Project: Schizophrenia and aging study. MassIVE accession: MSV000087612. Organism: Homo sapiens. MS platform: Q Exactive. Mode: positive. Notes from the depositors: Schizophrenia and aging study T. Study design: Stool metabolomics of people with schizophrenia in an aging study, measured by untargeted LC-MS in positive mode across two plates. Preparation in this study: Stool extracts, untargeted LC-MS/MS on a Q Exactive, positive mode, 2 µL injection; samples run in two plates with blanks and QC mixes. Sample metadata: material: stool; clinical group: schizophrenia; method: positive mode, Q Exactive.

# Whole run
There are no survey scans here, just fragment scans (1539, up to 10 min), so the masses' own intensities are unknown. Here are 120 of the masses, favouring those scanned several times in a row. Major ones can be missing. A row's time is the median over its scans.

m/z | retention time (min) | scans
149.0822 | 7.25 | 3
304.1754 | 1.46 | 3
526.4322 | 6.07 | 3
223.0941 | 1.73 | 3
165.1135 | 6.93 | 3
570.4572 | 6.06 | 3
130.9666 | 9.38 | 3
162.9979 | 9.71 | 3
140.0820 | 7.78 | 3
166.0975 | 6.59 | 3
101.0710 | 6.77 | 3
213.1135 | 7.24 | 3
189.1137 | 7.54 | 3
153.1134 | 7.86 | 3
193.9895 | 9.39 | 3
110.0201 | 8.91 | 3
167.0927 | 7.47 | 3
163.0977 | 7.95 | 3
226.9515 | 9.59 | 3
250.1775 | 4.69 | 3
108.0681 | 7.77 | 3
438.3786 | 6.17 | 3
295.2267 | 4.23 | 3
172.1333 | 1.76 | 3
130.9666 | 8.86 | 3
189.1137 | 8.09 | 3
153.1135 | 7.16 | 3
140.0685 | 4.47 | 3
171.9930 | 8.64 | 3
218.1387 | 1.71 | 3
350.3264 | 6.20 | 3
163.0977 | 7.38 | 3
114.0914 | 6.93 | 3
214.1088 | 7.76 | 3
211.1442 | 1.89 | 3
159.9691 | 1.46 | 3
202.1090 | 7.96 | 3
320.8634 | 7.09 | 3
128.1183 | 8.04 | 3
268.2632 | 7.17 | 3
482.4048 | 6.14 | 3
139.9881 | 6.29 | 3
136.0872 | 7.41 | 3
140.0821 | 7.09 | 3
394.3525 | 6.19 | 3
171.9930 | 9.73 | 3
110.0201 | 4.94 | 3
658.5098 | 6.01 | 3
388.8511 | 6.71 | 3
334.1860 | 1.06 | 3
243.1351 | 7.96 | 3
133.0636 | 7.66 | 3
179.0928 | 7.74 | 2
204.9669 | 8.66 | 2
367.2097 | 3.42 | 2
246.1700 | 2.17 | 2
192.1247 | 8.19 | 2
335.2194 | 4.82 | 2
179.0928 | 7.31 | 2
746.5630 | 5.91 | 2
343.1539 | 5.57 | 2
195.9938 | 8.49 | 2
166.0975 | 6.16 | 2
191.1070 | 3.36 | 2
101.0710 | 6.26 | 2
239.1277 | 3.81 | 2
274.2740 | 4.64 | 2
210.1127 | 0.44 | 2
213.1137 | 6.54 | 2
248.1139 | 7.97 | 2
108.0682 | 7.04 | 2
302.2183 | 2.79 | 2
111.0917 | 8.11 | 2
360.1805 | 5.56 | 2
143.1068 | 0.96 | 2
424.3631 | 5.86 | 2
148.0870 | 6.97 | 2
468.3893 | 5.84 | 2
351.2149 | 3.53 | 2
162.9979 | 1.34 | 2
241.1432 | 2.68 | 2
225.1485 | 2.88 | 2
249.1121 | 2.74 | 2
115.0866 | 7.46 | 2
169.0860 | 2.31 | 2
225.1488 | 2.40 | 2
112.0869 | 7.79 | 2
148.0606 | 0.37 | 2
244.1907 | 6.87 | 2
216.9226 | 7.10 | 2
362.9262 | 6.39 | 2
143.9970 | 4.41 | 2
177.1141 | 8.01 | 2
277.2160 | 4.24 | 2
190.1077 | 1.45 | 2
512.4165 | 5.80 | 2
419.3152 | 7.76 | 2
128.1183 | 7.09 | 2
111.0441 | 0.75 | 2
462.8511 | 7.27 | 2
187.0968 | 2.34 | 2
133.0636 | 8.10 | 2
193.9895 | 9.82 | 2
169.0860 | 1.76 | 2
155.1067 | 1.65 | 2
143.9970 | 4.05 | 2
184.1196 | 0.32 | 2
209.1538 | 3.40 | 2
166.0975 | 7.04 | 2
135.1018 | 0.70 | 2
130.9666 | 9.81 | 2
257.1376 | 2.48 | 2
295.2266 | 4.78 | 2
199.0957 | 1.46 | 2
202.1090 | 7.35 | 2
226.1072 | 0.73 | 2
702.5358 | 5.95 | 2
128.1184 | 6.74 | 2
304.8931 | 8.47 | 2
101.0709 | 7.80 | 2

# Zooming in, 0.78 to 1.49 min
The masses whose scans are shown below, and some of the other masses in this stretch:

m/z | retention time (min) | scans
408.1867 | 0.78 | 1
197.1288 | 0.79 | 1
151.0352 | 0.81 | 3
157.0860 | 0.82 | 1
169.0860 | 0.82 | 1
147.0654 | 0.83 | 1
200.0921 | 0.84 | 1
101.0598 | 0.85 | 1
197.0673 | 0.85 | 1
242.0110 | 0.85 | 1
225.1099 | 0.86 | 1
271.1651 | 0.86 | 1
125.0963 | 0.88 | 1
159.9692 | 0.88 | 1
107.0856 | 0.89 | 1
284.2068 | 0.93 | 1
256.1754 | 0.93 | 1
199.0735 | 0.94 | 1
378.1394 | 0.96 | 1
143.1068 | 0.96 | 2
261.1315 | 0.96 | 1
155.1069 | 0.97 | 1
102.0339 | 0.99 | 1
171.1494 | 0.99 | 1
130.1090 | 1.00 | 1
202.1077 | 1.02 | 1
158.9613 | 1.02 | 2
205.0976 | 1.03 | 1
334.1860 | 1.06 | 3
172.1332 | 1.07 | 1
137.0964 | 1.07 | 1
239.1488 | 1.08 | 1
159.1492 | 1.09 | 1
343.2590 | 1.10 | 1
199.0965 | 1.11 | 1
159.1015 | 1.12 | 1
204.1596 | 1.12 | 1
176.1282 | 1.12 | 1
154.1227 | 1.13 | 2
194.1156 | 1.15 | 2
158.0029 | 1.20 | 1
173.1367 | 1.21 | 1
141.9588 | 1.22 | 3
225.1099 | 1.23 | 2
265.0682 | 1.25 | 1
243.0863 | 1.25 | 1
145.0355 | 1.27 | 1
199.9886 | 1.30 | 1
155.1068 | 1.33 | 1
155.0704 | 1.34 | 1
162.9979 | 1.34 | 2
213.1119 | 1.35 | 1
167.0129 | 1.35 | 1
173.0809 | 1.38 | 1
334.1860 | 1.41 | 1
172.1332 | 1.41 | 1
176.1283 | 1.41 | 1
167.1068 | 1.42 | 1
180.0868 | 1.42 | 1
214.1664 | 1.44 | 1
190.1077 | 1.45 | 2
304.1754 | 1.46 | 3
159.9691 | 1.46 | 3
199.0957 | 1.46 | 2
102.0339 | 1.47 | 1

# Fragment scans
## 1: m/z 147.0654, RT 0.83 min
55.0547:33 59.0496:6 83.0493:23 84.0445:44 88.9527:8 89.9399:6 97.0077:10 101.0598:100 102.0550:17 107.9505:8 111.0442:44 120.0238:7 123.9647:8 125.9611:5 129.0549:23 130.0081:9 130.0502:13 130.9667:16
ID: Ion formula C6H11O4+; adduct and structure open. This ion alone may not settle the call.
Fragment ions:
- m/z 129.0549 C6H9O3+ loss of H2O
- m/z 111.0442 C6H7O2+ loss of 2 H2O
- m/z 101.0598 C5H9O2+ loss of CH2O2
- m/z 83.0493 C5H7O+ loss of CH2O2 + H2O
- m/z 59.0496 C3H7O+ loss of C3H4O3
- m/z 55.0547 C4H7+ loss of C2H4O4

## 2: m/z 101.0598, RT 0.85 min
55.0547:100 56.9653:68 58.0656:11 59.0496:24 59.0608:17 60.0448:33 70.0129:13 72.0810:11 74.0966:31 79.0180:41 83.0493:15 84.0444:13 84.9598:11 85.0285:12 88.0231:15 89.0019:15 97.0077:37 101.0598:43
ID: C5H9O2+; most likely C5H8O2 as [M+H]+. No structure assigned. Some main peaks are unassigned, so the spectrum may be mixed.

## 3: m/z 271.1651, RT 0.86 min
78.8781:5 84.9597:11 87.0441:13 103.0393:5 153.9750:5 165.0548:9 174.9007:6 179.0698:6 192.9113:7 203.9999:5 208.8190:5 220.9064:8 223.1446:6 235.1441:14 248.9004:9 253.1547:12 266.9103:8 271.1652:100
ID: Best ion formula, uncertain: C13H23N2O4+. This ion alone may not settle the call.

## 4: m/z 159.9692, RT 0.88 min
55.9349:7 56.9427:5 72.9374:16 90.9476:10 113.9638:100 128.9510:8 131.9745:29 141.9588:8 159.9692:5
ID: Reads as inorganic or metal-containing ion.

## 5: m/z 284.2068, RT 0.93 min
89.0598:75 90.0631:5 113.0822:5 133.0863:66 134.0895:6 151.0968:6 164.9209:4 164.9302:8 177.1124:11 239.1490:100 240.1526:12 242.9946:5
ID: C12H30NO6+; most likely C12H26O6 as [M+NH4]+. No structure assigned. Class: Organooxygen compounds. A better scan would help confirm this.
Ranked candidates for C12H26O6 [M+NH4]+:
- 3,6,9,12,15-Pentaoxaheptadecan-1-ol, CCOCCOCCOCCOCCOCCO (33%)
- other (67%)
Fragment ions:
- m/z 239.1490 C10H23O6+ loss of C2H7N
- m/z 151.0968 C6H15O4+ loss of C6H15NO2
- m/z 133.0863 C6H13O3+
- m/z 89.0598 C4H9O2+

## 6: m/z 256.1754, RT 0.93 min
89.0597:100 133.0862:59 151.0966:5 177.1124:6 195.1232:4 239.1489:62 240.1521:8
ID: [M+NH4]+ of C10H22O6: pentaethylene glycol, OCCOCCOCCOCCOCCO. Class: Organooxygen compounds.
Ranked candidates for C10H22O6 [M+NH4]+:
- pentaethylene glycol, OCCOCCOCCOCCOCCO (91%)
- other (9%)
Fragment ions:
- m/z 239.1489 C10H23O6+ loss of NH3
- m/z 195.1232 C8H19O5+ (*OCCOCCOCCOCCO)
- m/z 177.1124 C8H17O4+ (*CCOCCOCCOCCO)
- m/z 151.0966 C6H15O4+ (*OCCOCCOCCO)
- m/z 133.0862 C6H13O3+ (*CCOCCOCCO)
- m/z 89.0597 C4H9O2+ (*CCOCCO)

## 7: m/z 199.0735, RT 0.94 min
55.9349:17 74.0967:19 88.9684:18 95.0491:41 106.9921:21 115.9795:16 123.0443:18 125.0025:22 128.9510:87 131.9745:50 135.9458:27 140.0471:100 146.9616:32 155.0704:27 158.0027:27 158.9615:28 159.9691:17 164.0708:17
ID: Reads as calcium adduct ion (CaC5H16N2O2Na+). A better scan would help confirm this.

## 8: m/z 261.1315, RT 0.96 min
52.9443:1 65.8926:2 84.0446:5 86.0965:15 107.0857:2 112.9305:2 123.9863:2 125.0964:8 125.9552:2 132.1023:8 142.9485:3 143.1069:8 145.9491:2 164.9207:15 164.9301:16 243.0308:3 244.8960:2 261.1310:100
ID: Appears at about the same time as scan 6, and together they fit one molecule, C10H22O6, as [M+NH4]+ there and [M+Na]+ here. Going by this scan only: Fragments with one fitting formula: 132.1023 C6H14NO2+, 125.0964 C8H13O+, 107.0857 C8H11+, 86.0965 C5H12N+, 84.0446 C4H6NO+. Often a marker: 86.0965 (leucine or isoleucine immonium), 84.0446 (glutamate or glutamine fragment); isomers are possible.

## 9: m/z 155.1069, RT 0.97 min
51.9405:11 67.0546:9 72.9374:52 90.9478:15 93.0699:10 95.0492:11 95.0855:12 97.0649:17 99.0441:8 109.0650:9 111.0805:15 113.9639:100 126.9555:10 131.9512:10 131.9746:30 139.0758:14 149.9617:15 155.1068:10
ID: C9H15O2+; most likely C9H14O2 as [M+H]+. No structure assigned. Some main peaks are unassigned, so the spectrum may be mixed.

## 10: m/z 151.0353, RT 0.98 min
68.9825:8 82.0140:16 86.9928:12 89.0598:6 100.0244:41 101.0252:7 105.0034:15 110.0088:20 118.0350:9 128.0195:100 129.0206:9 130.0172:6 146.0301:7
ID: Reads as magnesium adduct ion (MgC5H7N2O2+).

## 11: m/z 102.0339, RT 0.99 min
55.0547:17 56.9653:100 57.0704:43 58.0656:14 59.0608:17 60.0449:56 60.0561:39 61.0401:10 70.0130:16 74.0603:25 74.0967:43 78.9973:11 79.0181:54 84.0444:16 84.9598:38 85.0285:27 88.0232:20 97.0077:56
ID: Not annotated.

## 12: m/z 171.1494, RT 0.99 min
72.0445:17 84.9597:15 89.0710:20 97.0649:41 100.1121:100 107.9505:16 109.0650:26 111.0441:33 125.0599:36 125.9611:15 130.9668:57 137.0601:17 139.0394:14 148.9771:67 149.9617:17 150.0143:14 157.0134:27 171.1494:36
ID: Best ion formula, uncertain: C9H19N2O+. Some main peaks are unassigned, so the spectrum may be mixed.

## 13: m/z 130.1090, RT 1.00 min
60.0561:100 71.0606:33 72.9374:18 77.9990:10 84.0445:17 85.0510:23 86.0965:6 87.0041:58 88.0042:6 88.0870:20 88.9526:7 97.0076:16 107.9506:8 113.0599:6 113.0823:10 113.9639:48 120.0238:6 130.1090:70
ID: C4H12N5+; most likely C4H11N5 as [M+H]+. No structure assigned.
Fragment ions:
- m/z 130.1090 C4H12N5+ precursor
- m/z 113.0823 C4H9N4+ loss of NH3
- m/z 88.0870 C3H10N3+ loss of CH2N2
- m/z 71.0606 C3H7N2+ loss of CH5N3

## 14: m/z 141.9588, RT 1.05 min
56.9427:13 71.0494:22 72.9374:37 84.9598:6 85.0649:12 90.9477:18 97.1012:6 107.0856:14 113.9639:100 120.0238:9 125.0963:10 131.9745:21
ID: Reads as iron adduct ion (FeC3H4NO2+).

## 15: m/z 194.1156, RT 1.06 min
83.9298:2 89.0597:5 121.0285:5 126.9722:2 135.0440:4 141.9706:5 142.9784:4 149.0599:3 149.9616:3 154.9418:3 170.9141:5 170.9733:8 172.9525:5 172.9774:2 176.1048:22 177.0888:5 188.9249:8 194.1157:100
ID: C9H17NNaO2+; most likely C9H17NO2 as [M+Na]+. No structure assigned.

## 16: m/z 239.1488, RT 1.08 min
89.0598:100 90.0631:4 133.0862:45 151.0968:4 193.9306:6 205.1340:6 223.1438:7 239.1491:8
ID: [M+H]+ of C10H22O6, probably pentaethylene glycol, OCCOCCOCCOCCOCCO. Class: Organooxygen compounds.
Ranked candidates for C10H22O6 [M+H]+:
- pentaethylene glycol, OCCOCCOCCOCCOCCO (82%)
- other (18%)
Fragment ions:
- m/z 239.1491 C10H23O6+ precursor
- m/z 151.0968 C6H15O4+ (*OCCOCCOCCO)
- m/z 133.0862 C6H13O3+ (*CCOCCOCCO)
- m/z 89.0598 C4H9O2+ (*CCOCCO)

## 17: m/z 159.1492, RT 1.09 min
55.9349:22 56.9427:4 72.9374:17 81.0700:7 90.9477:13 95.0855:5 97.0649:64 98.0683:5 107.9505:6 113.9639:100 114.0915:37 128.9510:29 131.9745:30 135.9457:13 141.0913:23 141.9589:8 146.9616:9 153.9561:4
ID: C8H19N2O+; most likely C8H18N2O as [M+H]+. No structure assigned. Some main peaks are unassigned, so the spectrum may be mixed.

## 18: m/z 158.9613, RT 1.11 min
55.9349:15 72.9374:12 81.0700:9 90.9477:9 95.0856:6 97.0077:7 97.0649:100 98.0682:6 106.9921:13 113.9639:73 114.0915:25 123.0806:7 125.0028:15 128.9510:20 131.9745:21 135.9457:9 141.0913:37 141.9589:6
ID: Reads as salt cluster ion. A better scan would help confirm this.

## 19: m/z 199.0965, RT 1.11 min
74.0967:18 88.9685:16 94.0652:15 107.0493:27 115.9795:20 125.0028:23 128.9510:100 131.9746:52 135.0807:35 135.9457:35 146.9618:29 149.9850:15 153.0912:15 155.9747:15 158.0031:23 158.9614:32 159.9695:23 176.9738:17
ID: C10H15O4+; most likely C10H14O4 as [M+H]+. No structure assigned. Some main peaks are unassigned, so the spectrum may be mixed.

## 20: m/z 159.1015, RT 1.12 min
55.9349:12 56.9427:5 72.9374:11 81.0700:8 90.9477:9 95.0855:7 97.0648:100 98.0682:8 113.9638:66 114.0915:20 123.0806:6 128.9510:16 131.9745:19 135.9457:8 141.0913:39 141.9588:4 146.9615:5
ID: C8H15O3+; most likely C8H14O3 as [M+H]+. No structure assigned. Some main peaks are unassigned, so the spectrum may be mixed.

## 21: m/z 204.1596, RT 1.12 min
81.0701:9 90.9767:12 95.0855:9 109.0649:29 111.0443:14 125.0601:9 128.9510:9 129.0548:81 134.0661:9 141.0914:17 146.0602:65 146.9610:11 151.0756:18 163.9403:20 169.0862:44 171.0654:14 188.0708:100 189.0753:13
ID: Ion formula C10H22NO3+; adduct and structure open. A better scan would help confirm this. Some main peaks are unassigned, so the spectrum may be mixed.

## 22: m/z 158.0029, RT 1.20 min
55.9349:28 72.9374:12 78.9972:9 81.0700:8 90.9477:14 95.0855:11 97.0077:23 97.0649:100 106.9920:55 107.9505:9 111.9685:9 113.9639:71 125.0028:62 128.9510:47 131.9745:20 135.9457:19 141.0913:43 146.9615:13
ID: Reads as iron adduct ion (FeC5H10O2+).

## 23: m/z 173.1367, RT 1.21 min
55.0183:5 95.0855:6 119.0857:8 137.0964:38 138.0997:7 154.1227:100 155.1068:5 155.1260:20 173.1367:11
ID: [M+H]+ of C9H17NO2, probably gabapentin, NCC1(CC(=O)O)CCCCC1. Class: Carboxylic acids and derivatives. What was isolated is the M+1 isotope of that ion.

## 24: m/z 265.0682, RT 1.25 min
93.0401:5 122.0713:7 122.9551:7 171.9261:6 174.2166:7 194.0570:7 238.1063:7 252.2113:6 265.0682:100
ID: Ion formula C11H14NaO6+; adduct and structure open. This ion alone may not settle the call.

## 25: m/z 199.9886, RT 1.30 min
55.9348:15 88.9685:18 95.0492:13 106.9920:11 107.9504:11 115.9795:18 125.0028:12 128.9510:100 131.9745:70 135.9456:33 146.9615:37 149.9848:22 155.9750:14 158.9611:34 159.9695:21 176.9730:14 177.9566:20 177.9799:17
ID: Reads as inorganic or metal-containing ion.

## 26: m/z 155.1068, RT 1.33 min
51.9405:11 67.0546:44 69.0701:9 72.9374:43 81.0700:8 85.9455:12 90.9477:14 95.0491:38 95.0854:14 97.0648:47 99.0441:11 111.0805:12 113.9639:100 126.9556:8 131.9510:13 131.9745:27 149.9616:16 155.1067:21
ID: C9H15O2+; most likely C9H14O2 as [M+H]+. No structure assigned.

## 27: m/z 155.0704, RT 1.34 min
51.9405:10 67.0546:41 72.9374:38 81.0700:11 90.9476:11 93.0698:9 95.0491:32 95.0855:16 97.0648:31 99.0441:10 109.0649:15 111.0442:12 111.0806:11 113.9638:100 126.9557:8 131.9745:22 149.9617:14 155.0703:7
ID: Ion formula C8H11O3+; adduct and structure open.

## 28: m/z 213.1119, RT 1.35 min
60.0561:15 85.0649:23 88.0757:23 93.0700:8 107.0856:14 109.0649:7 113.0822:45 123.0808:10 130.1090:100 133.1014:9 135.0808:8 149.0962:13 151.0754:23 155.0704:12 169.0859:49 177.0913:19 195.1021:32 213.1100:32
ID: C11H17O4+; most likely C11H16O4 as [M+H]+. No structure assigned. A better scan would help confirm this.
Fragment ions:
- m/z 213.1100 C11H17O4+ precursor
- m/z 195.1021 C11H15O3+ loss of H2O
- m/z 177.0913 C11H13O2+ loss of 2 H2O
- m/z 169.0859 C9H13O3+ loss of C2H4O
- m/z 155.0704 C8H11O3+ loss of C3H6O
- m/z 151.0754 C9H11O2+ loss of C2H6O2
- m/z 149.0962 C10H13O+ loss of CH2O2 + H2O
- m/z 135.0808 C9H11O+ loss of C2H6O3
- m/z 133.1014 C10H13+ loss of CH4O4
- m/z 123.0808 C8H11O+ loss of C3H6O3
- m/z 109.0649 C7H9O+ loss of C4H8O3
- m/z 107.0856 C8H11+ loss of C3H6O4
- m/z 93.0700 C7H9+ loss of C4H8O4
- m/z 85.0649 C5H9O+ loss of C6H8O3

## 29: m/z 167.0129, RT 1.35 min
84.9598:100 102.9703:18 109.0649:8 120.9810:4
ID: Reads as inorganic or metal-containing ion.

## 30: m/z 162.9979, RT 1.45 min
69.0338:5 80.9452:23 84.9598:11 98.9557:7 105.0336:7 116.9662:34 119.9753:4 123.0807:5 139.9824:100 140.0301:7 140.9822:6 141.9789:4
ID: Reads as inorganic or metal-containing ion.

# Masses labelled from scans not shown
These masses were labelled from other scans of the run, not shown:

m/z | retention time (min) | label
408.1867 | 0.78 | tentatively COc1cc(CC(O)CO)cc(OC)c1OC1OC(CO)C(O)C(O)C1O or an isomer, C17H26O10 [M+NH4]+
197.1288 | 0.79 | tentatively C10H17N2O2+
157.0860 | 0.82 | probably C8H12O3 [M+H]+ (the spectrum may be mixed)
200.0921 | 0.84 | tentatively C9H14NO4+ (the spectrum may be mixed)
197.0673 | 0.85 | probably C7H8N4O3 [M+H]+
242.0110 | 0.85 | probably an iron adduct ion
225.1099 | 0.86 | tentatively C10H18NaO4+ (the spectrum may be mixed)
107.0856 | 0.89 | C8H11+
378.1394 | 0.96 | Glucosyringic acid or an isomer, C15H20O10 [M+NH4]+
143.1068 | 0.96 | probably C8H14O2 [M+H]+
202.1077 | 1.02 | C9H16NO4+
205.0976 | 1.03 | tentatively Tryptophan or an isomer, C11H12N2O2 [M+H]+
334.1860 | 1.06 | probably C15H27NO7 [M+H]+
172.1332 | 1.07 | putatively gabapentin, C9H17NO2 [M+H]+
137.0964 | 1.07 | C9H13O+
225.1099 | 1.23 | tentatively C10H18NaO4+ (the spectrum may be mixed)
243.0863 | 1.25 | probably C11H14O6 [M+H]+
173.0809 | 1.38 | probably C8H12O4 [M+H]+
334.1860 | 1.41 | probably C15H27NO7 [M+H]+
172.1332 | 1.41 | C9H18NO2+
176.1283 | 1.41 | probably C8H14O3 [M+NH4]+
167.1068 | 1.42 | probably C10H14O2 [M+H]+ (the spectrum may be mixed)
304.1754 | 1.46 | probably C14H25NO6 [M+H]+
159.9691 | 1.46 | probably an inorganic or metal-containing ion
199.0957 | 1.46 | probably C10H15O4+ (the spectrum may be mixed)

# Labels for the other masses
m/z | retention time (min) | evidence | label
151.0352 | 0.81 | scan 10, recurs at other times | probably a magnesium adduct ion (perhaps background, or a peak's tail)
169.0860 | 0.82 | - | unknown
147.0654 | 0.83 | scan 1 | probably C6H11O4+
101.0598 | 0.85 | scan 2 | probably C5H8O2 [M+H]+ (the spectrum may be mixed)
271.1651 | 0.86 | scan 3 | tentatively C13H23N2O4+
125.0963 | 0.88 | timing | probably [M+H-H2O]+ of the molecule that gives 143.1068 (C8H14O2)
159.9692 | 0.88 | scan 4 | probably an inorganic or metal-containing ion
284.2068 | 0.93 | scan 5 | probably C12H26O6 [M+NH4]+
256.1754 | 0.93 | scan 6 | pentaethylene glycol, C10H22O6 [M+NH4]+, usually a lab contaminant
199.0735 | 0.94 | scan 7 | probably a calcium adduct ion
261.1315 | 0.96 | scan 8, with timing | probably [M+Na]+ of the molecule that gives 256.1754 (pentaethylene glycol), usually a lab contaminant
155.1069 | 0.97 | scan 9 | probably C9H14O2 [M+H]+ (the spectrum may be mixed)
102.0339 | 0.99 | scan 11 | unknown
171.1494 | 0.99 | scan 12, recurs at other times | tentatively C9H19N2O+ (the spectrum may be mixed) (perhaps background, or a peak's tail)
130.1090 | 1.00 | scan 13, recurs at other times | probably C4H11N5 [M+H]+ (perhaps background, or a peak's tail)
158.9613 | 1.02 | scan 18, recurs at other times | probably a salt cluster ion (perhaps background, or a peak's tail)
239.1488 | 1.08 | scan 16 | likely pentaethylene glycol, C10H22O6 [M+H]+, usually a lab contaminant
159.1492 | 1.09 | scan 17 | probably C8H18N2O [M+H]+ (the spectrum may be mixed)
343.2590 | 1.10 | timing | probably [2M+H]+ of the molecule that gives 172.1332 (putatively gabapentin)
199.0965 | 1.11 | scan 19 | probably C10H14O4 [M+H]+ (the spectrum may be mixed)
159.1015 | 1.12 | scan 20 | probably C8H14O3 [M+H]+ (the spectrum may be mixed)
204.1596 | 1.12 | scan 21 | probably C10H22NO3+ (the spectrum may be mixed)
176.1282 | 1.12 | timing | probably [M+NH4]+ of the molecule that gives 159.1015 (C8H14O3)
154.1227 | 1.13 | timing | probably [M+H-H2O]+ of the molecule that gives 172.1332 (putatively gabapentin)
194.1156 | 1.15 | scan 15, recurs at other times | probably C9H17NO2 [M+Na]+ (perhaps background, or a peak's tail)
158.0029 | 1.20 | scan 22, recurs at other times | probably an iron adduct ion (perhaps background, or a peak's tail)
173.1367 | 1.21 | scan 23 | perhaps an isotope peak of C9H18NO2+
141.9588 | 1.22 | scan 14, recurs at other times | probably an iron adduct ion (perhaps background, or a peak's tail)
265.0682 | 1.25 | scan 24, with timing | probably [M+Na]+ of the molecule that gives 243.0863 (C11H14O6)
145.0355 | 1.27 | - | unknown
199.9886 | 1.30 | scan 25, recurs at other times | probably an inorganic or metal-containing ion (perhaps background, or a peak's tail)
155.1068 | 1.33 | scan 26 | probably C9H14O2 [M+H]+
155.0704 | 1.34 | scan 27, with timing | probably [M+H-H2O]+ of the molecule that gives 173.0809 (C8H12O4)
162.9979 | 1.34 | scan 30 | probably an inorganic or metal-containing ion
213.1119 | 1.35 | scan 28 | probably C11H16O4 [M+H]+
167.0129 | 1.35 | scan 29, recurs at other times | probably an inorganic or metal-containing ion (perhaps background, or a peak's tail)
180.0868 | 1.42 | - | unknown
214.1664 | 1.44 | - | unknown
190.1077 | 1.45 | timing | probably [M+NH4]+ of the molecule that gives 173.0809 (C8H12O4)
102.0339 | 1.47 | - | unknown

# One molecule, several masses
- At 0.93 min, 2 masses probably come from one molecule, pentaethylene glycol (C10H22O6), usually a lab contaminant: 256.1754 [M+NH4]+ and 261.1315 [M+Na]+.
- At 0.96 min, 2 masses probably come from one molecule, C8H14O2: 143.1068 [M+H]+ and 125.0963 [M+H-H2O]+.
- At 1.07 min, 3 masses probably come from one molecule, putatively gabapentin (C9H17NO2): 172.1332 [M+H]+, 154.1227 [M+H-H2O]+ and 343.2590 [2M+H]+.
- At 1.12 min, 2 masses probably come from one molecule, C8H14O3: 159.1015 [M+H]+ and 176.1282 [M+NH4]+.
- At 1.25 min, 2 masses probably come from one molecule, C11H14O6: 243.0863 [M+H]+ and 265.0682 [M+Na]+.
- At 1.38 min, 3 masses probably come from one molecule, C8H12O4: 173.0809 [M+H]+, 190.1077 [M+NH4]+ and 155.0704 [M+H-H2O]+.